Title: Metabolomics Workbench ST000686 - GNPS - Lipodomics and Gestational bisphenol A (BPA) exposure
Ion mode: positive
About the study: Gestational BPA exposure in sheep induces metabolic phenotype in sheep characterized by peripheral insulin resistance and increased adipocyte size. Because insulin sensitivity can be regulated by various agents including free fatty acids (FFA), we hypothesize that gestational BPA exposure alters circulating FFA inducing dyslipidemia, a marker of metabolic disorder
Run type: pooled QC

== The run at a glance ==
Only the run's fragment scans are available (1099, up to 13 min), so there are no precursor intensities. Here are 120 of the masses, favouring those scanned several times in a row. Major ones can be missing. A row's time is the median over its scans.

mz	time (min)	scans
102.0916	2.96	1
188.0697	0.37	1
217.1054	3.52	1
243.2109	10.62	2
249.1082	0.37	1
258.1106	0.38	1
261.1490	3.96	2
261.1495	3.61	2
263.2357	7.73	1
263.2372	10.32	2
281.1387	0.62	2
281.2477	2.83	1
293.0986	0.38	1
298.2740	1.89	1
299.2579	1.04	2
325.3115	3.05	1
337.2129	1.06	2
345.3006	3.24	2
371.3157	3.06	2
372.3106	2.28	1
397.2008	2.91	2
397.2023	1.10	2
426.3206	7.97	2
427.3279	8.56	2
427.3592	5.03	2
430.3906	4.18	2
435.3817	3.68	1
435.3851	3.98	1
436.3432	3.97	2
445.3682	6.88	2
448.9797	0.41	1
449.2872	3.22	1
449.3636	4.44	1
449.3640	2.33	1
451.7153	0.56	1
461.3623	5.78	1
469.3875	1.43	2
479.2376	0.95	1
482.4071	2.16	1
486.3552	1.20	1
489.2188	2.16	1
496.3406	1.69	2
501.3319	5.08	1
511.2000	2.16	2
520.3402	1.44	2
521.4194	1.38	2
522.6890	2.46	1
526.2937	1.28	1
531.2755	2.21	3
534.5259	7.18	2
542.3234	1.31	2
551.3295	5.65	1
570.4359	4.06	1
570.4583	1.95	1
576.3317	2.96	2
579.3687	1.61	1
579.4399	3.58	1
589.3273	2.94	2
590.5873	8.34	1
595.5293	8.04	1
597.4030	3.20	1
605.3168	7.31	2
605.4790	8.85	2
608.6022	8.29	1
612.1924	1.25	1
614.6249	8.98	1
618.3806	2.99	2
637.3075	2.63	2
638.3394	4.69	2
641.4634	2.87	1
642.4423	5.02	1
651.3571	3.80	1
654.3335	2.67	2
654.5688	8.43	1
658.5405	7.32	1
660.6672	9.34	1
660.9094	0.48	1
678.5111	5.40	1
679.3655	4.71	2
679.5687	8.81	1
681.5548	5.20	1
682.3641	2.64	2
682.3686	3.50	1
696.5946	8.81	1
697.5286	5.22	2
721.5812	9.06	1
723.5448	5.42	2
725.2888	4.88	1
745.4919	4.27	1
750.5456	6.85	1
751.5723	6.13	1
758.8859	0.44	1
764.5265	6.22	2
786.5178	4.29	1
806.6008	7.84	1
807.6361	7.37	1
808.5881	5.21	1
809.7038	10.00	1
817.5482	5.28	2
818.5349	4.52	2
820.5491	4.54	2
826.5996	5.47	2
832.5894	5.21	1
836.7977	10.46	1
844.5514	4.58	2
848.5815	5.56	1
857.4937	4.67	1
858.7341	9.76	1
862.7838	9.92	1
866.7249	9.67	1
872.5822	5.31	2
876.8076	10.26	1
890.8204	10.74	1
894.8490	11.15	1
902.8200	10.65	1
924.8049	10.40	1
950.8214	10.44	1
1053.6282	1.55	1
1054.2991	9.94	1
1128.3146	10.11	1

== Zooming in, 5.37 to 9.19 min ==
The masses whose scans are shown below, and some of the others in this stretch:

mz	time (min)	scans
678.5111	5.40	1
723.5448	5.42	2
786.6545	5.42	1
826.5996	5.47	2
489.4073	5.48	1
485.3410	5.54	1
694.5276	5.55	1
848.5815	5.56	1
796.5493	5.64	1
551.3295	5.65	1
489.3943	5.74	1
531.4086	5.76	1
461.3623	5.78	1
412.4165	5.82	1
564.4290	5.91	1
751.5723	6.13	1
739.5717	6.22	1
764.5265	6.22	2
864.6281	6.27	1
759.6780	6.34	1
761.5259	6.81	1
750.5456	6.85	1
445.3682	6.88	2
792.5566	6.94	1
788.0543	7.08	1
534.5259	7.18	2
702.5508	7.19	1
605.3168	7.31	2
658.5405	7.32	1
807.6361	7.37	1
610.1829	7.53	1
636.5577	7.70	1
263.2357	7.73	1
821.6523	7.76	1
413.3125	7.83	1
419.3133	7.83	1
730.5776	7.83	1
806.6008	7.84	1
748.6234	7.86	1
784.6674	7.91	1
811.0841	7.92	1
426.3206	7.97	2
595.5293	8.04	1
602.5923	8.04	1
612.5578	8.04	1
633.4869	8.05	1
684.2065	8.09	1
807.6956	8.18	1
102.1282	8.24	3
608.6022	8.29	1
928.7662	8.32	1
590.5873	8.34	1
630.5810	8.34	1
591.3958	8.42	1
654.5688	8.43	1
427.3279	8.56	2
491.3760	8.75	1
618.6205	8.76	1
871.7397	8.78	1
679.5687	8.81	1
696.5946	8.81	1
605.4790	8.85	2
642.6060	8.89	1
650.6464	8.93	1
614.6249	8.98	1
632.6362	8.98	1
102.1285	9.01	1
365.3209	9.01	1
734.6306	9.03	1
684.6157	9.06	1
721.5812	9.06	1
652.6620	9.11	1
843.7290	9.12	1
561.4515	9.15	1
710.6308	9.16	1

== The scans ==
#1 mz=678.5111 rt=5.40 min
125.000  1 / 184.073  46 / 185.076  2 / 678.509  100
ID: Ion C36H73NO8P+, likely [M+H]+ of C36H72NO8P; structure open. (p = 1.00) Class: Glycerophospholipids.

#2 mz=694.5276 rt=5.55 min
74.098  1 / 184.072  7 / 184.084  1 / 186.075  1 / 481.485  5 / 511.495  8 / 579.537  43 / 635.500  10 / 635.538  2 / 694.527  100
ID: Reads as inorganic or metal-containing ion. (p = 0.80)

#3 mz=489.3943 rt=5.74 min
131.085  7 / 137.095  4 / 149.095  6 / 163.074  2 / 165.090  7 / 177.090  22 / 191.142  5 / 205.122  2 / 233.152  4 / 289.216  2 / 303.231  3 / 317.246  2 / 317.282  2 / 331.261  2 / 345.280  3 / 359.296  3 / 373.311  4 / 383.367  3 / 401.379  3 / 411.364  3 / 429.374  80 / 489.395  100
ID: The ion is C31H53O4+. (p = 0.98)

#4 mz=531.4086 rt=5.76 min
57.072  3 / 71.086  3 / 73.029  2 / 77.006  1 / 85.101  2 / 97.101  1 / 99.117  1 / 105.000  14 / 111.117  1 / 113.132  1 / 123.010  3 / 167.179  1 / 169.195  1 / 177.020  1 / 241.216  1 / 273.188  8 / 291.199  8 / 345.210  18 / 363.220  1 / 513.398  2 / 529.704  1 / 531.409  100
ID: Ion C30H59O5S+, likely [M+H]+ of C30H58O5S; structure open. (p = 0.93). Class: Carboxylic acids and derivatives.
Candidates for C30H58O5S [M+H]+, with the chance of each:
  CCCCCCCCCCCCOC(=O)CCSCCC(=O)OCCCCCCCCCCCCO (in silico) (14%)
  Didodecyl 3,3'-sulphinylbispropionate, CCCCCCCCCCCCOC(=O)CC[S+]([O-])CCC(=O)OCCCCCCCCCCCC (13%)
  CCCCCCCCCCCCOC(=O)CCSCCC(=O)OCCCCCCC(O)CCCCC (8%)
  not listed (65%)

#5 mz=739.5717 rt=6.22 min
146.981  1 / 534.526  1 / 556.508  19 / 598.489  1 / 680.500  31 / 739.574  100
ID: Ion C40H81N2NaO6P+, likely [M+Na]+ of C40H81N2O6P; structure open. (p = 0.88) Class: Sphingolipids.

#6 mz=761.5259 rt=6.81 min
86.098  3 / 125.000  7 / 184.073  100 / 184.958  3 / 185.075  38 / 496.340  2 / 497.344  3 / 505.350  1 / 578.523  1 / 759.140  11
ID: Fragment formulas: 184.073 C5H15NO4P+, 125.000 C2H6O4P+. Likely the lipid SM 38:8;O3 (C43H73N2O7P, [M+H]+). (p = 0.75)

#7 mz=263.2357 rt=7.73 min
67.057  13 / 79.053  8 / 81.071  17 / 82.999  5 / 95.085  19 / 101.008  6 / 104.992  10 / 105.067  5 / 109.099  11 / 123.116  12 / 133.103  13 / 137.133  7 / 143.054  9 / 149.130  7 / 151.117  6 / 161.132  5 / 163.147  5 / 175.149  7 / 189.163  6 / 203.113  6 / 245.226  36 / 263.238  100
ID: Small ions: 161.132 C12H17+, 123.116 C9H15+. No confident formula. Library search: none.

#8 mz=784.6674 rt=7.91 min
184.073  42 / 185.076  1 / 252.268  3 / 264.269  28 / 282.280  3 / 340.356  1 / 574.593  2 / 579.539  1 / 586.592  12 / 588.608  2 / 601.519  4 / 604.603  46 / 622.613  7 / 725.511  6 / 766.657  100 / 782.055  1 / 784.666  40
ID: Mass differences fit H2O to 766.657, C6H12O6 to 604.603. No confident formula. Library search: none.

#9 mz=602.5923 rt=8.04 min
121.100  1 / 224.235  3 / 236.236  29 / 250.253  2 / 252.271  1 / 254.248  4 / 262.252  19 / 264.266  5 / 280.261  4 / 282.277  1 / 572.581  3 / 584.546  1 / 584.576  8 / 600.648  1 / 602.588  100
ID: A weak lead: Cer 40:2;O2, C40H77NO3, [M+H-H2O]+. (p = 0.52)

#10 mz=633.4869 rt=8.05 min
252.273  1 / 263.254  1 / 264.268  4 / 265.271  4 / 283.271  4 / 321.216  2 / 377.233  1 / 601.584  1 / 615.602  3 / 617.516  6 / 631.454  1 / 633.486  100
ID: Best ion formula, uncertain: C37H70KO5+. This ion alone may not settle the call.

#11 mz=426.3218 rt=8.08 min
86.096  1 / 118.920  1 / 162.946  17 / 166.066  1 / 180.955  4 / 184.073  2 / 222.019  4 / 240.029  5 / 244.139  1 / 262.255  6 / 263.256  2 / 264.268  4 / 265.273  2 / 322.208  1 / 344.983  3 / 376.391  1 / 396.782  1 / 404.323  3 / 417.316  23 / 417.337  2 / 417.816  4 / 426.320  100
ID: Mass differences fit C6H10O5 to 264.268. Small ions: 166.066 C12H8N+. No confident formula. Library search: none.

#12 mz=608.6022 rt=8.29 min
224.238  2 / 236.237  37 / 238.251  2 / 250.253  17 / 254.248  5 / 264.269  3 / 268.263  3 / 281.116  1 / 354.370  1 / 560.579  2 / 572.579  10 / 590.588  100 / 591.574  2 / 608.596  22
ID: Mass differences fit H2O to 590.588, 2 H2O to 572.579. A weak lead: Cer 39:1;O2, C39H77NO3, [M+H]+. (p = 0.62)

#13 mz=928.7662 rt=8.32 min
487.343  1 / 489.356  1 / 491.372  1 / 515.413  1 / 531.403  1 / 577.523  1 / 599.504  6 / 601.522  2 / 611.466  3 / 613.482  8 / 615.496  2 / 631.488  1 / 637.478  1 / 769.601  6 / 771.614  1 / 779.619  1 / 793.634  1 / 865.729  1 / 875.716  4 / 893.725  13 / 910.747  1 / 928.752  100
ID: Mass differences fit H2O + NH3 to 893.725. Assigned ions: 893.725 C57H97O7+, 613.482 C39H65O5+. Best ion formula, uncertain: C57H102NO8+.

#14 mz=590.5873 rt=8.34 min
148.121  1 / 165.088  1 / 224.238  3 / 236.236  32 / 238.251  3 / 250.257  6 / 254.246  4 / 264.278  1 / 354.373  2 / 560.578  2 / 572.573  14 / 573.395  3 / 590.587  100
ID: Appears at about the same time as scan 12, and together they fit one molecule, C39H77NO3, as [M+H]+ there and [M+H-H2O]+ here. Mass differences fit H2O to 572.573. A weak lead: Cer 39:1;O2, C39H77NO3, [M+H-H2O]+. (p = 0.55)

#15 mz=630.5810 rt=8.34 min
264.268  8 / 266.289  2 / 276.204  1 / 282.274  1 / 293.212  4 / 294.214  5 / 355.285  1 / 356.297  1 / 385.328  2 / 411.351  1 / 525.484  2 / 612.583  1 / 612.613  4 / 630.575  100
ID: Comes out with scan 12, and the two masses fit one molecule, C39H77NO3, as [M+H]+ there and [M+Na]+ here. That would make the ion C39H77NNaO3+.

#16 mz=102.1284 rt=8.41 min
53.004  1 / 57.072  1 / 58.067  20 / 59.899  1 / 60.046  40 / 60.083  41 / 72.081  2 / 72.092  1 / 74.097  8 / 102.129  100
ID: Mass differences fit C2H4 to 74.097. Best ion formula, uncertain: C6H16N+.

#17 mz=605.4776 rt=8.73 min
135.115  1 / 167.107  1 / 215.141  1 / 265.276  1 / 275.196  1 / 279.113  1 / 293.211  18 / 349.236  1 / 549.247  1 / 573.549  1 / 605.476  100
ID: Best ion formula, uncertain: C37H65O6+. This scan alone may not settle the call. (p = 0.73)

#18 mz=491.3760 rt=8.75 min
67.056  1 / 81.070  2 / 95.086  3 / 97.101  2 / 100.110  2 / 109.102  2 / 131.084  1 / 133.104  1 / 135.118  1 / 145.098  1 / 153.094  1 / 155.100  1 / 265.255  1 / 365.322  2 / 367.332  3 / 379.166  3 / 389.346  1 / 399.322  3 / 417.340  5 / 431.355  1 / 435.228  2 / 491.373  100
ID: Small ions: 109.102 C8H13+, 97.101 C7H13+, 95.086 C7H11+, 81.070 C6H9+. No confident formula. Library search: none.

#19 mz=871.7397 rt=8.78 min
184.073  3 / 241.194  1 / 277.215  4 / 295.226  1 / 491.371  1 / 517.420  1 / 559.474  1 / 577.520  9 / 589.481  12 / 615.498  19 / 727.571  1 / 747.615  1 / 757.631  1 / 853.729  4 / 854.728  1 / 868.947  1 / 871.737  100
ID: Mass differences fit H2O to 853.729. Best ion formula, uncertain: C55H99O7+.

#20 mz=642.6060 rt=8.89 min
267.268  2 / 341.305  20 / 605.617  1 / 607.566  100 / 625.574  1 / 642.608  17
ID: Assigned product ions: 607.566 C39H75O4+, 341.305 C21H41O3+. Level 3: DG 18:0_18:0 | C39H76O5 | [M+NH4]+.

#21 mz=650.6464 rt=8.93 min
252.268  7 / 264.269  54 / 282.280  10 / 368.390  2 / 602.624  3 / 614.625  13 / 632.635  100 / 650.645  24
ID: Level 3: Cer 18:1;O2/24:0 | C42H83NO3 | [M+H]+.

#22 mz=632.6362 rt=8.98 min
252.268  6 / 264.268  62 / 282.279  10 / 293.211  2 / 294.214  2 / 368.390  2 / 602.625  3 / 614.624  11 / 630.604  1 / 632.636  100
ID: Comes out with scan 21, and the two masses fit one molecule, C42H83NO3, as [M+H]+ there and [M+H-H2O]+ here. That would make the ion C42H82NO2+.

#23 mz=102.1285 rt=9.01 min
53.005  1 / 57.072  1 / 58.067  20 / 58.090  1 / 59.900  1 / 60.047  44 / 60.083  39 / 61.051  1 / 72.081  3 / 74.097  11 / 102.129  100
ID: Mass differences fit C2H4 to 74.097. Best ion formula, uncertain: C6H16N+.

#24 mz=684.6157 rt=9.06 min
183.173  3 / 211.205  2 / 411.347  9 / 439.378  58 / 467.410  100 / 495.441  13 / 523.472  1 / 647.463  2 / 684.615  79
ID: triacylglycerol; TG 38:0; C41H78O6; [M+NH4]+.

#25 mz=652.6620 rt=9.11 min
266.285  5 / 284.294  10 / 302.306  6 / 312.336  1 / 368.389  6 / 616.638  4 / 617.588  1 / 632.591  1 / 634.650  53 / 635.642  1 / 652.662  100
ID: Losses: H2O (water) to 634.650. [M+H]+ of Cer 42:0;O2, C42H85NO3; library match, given at the level the spectrum supports. Compound class: ceramide.

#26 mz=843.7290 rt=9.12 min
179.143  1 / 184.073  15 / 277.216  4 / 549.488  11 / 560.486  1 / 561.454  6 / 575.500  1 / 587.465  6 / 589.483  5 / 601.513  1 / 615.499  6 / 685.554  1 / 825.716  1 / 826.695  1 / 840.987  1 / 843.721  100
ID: sphingomyelin; SM 44:1;O2; C49H99N2O6P; [M+H]+. Only the total of carbons and double bonds is known.

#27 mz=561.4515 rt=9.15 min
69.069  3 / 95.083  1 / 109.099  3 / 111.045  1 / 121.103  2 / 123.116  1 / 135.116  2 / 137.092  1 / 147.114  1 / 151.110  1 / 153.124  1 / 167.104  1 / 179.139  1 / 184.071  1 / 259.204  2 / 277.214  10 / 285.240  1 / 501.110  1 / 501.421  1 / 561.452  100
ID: Small ions: 135.116 C10H15+, 123.116 C9H15+. No confident formula. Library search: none.

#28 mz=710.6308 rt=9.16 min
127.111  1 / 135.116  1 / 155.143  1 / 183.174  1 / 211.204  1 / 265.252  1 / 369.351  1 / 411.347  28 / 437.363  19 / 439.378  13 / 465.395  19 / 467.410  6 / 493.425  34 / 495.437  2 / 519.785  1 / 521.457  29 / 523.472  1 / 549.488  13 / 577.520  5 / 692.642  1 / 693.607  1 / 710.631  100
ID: triacylglycerol; TG 40:1; C43H80O6; [M+NH4]+.

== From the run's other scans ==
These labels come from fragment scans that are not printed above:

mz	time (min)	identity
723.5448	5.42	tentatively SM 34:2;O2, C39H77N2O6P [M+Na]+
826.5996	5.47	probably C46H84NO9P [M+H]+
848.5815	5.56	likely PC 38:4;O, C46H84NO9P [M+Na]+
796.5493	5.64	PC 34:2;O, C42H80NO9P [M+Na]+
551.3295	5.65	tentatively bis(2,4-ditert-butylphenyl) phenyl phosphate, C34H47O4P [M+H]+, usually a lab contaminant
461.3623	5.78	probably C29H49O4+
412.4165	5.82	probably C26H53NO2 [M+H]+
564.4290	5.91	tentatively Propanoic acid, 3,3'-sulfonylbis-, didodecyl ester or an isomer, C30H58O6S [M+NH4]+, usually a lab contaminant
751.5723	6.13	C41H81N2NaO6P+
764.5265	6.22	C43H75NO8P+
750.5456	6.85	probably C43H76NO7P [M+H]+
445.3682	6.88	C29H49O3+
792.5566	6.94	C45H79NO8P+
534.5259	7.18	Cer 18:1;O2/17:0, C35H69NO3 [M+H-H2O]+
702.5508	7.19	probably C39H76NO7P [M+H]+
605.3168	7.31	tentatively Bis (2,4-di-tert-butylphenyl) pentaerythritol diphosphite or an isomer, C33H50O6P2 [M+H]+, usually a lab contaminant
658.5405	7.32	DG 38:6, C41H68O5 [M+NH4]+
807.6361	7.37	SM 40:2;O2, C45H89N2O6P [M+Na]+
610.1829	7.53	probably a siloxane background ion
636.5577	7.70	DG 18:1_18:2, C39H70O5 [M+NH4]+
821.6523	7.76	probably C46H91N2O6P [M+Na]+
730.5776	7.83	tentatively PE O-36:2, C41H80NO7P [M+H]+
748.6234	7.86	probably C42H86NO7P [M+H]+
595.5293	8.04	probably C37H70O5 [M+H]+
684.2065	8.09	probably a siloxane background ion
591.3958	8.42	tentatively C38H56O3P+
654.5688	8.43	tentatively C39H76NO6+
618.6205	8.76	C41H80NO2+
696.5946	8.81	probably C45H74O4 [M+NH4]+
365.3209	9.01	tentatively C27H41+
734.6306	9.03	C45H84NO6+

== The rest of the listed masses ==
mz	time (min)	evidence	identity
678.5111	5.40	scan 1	probably C36H72NO8P [M+H]+
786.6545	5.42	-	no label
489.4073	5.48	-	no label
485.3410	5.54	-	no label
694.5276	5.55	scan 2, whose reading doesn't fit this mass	no label
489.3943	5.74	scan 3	C31H53O4+
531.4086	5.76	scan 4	probably C30H58O5S [M+H]+
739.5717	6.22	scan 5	probably C40H81N2O6P [M+Na]+
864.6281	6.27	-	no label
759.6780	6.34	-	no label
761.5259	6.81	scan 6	likely SM 38:8;O3, C43H73N2O7P [M+H]+
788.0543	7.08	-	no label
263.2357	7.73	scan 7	no label
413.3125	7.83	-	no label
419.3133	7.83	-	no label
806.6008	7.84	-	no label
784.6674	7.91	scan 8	no label
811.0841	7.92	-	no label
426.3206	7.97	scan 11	no label
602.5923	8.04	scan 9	tentatively Cer 40:2;O2, C40H77NO3 [M+H-H2O]+
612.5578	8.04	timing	probably [M+NH4]+ of the molecule that gives 595.5293 (C37H70O5)
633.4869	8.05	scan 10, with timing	probably [M+K]+ of the molecule that gives 595.5293 (C37H70O5)
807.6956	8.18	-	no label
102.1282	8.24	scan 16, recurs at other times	tentatively C6H16N+ (perhaps background, or a peak's tail)
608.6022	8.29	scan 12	tentatively Cer 39:1;O2, C39H77NO3 [M+H]+
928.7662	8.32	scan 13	tentatively C57H102NO8+
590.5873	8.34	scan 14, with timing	probably [M+H-H2O]+ of the molecule that gives 608.6022 (tentatively Cer 39:1;O2)
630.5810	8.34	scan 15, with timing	probably [M+Na]+ of the molecule that gives 608.6022 (tentatively Cer 39:1;O2)
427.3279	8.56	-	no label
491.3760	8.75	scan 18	no label
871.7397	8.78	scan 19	tentatively C55H99O7+
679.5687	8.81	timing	probably [M+H]+ of the molecule that gives 696.5946 (C45H74O4)
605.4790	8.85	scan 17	tentatively C37H65O6+
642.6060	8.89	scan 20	DG 18:0_18:0, C39H76O5 [M+NH4]+
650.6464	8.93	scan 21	Cer 18:1;O2/24:0, C42H83NO3 [M+H]+
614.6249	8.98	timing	probably [M+H-2H2O]+ of the molecule that gives 650.6464 (Cer 18:1;O2/24:0)
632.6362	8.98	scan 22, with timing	probably [M+H-H2O]+ of the molecule that gives 650.6464 (Cer 18:1;O2/24:0)
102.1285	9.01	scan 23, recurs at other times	tentatively C6H16N+ (perhaps background, or a peak's tail)
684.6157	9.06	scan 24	TG 38:0, C41H78O6 [M+NH4]+
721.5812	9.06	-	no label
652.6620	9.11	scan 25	putatively Cer 42:0;O2, C42H85NO3 [M+H]+
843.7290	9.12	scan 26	SM 44:1;O2, C49H99N2O6P [M+H]+
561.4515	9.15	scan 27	no label
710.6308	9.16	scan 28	TG 40:1, C43H80O6 [M+NH4]+

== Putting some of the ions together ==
- At 8.04 min, 3 masses probably come from one molecule, C37H70O5: 595.5293 [M+H]+, 612.5578 [M+NH4]+ and 633.4869 [M+K]+.
- At 8.29 min, 3 masses probably come from one molecule, tentatively Cer 39:1;O2 (C39H77NO3): 608.6022 [M+H]+, 630.5810 [M+Na]+ and 590.5873 [M+H-H2O]+.
- At 8.81 min, 2 masses probably come from one molecule, C45H74O4: 696.5946 [M+NH4]+ and 679.5687 [M+H]+.
- At 8.93 min, 3 masses probably come from one molecule, Cer 18:1;O2/24:0 (C42H83NO3): 650.6464 [M+H]+, 632.6362 [M+H-H2O]+ and 614.6249 [M+H-2H2O]+.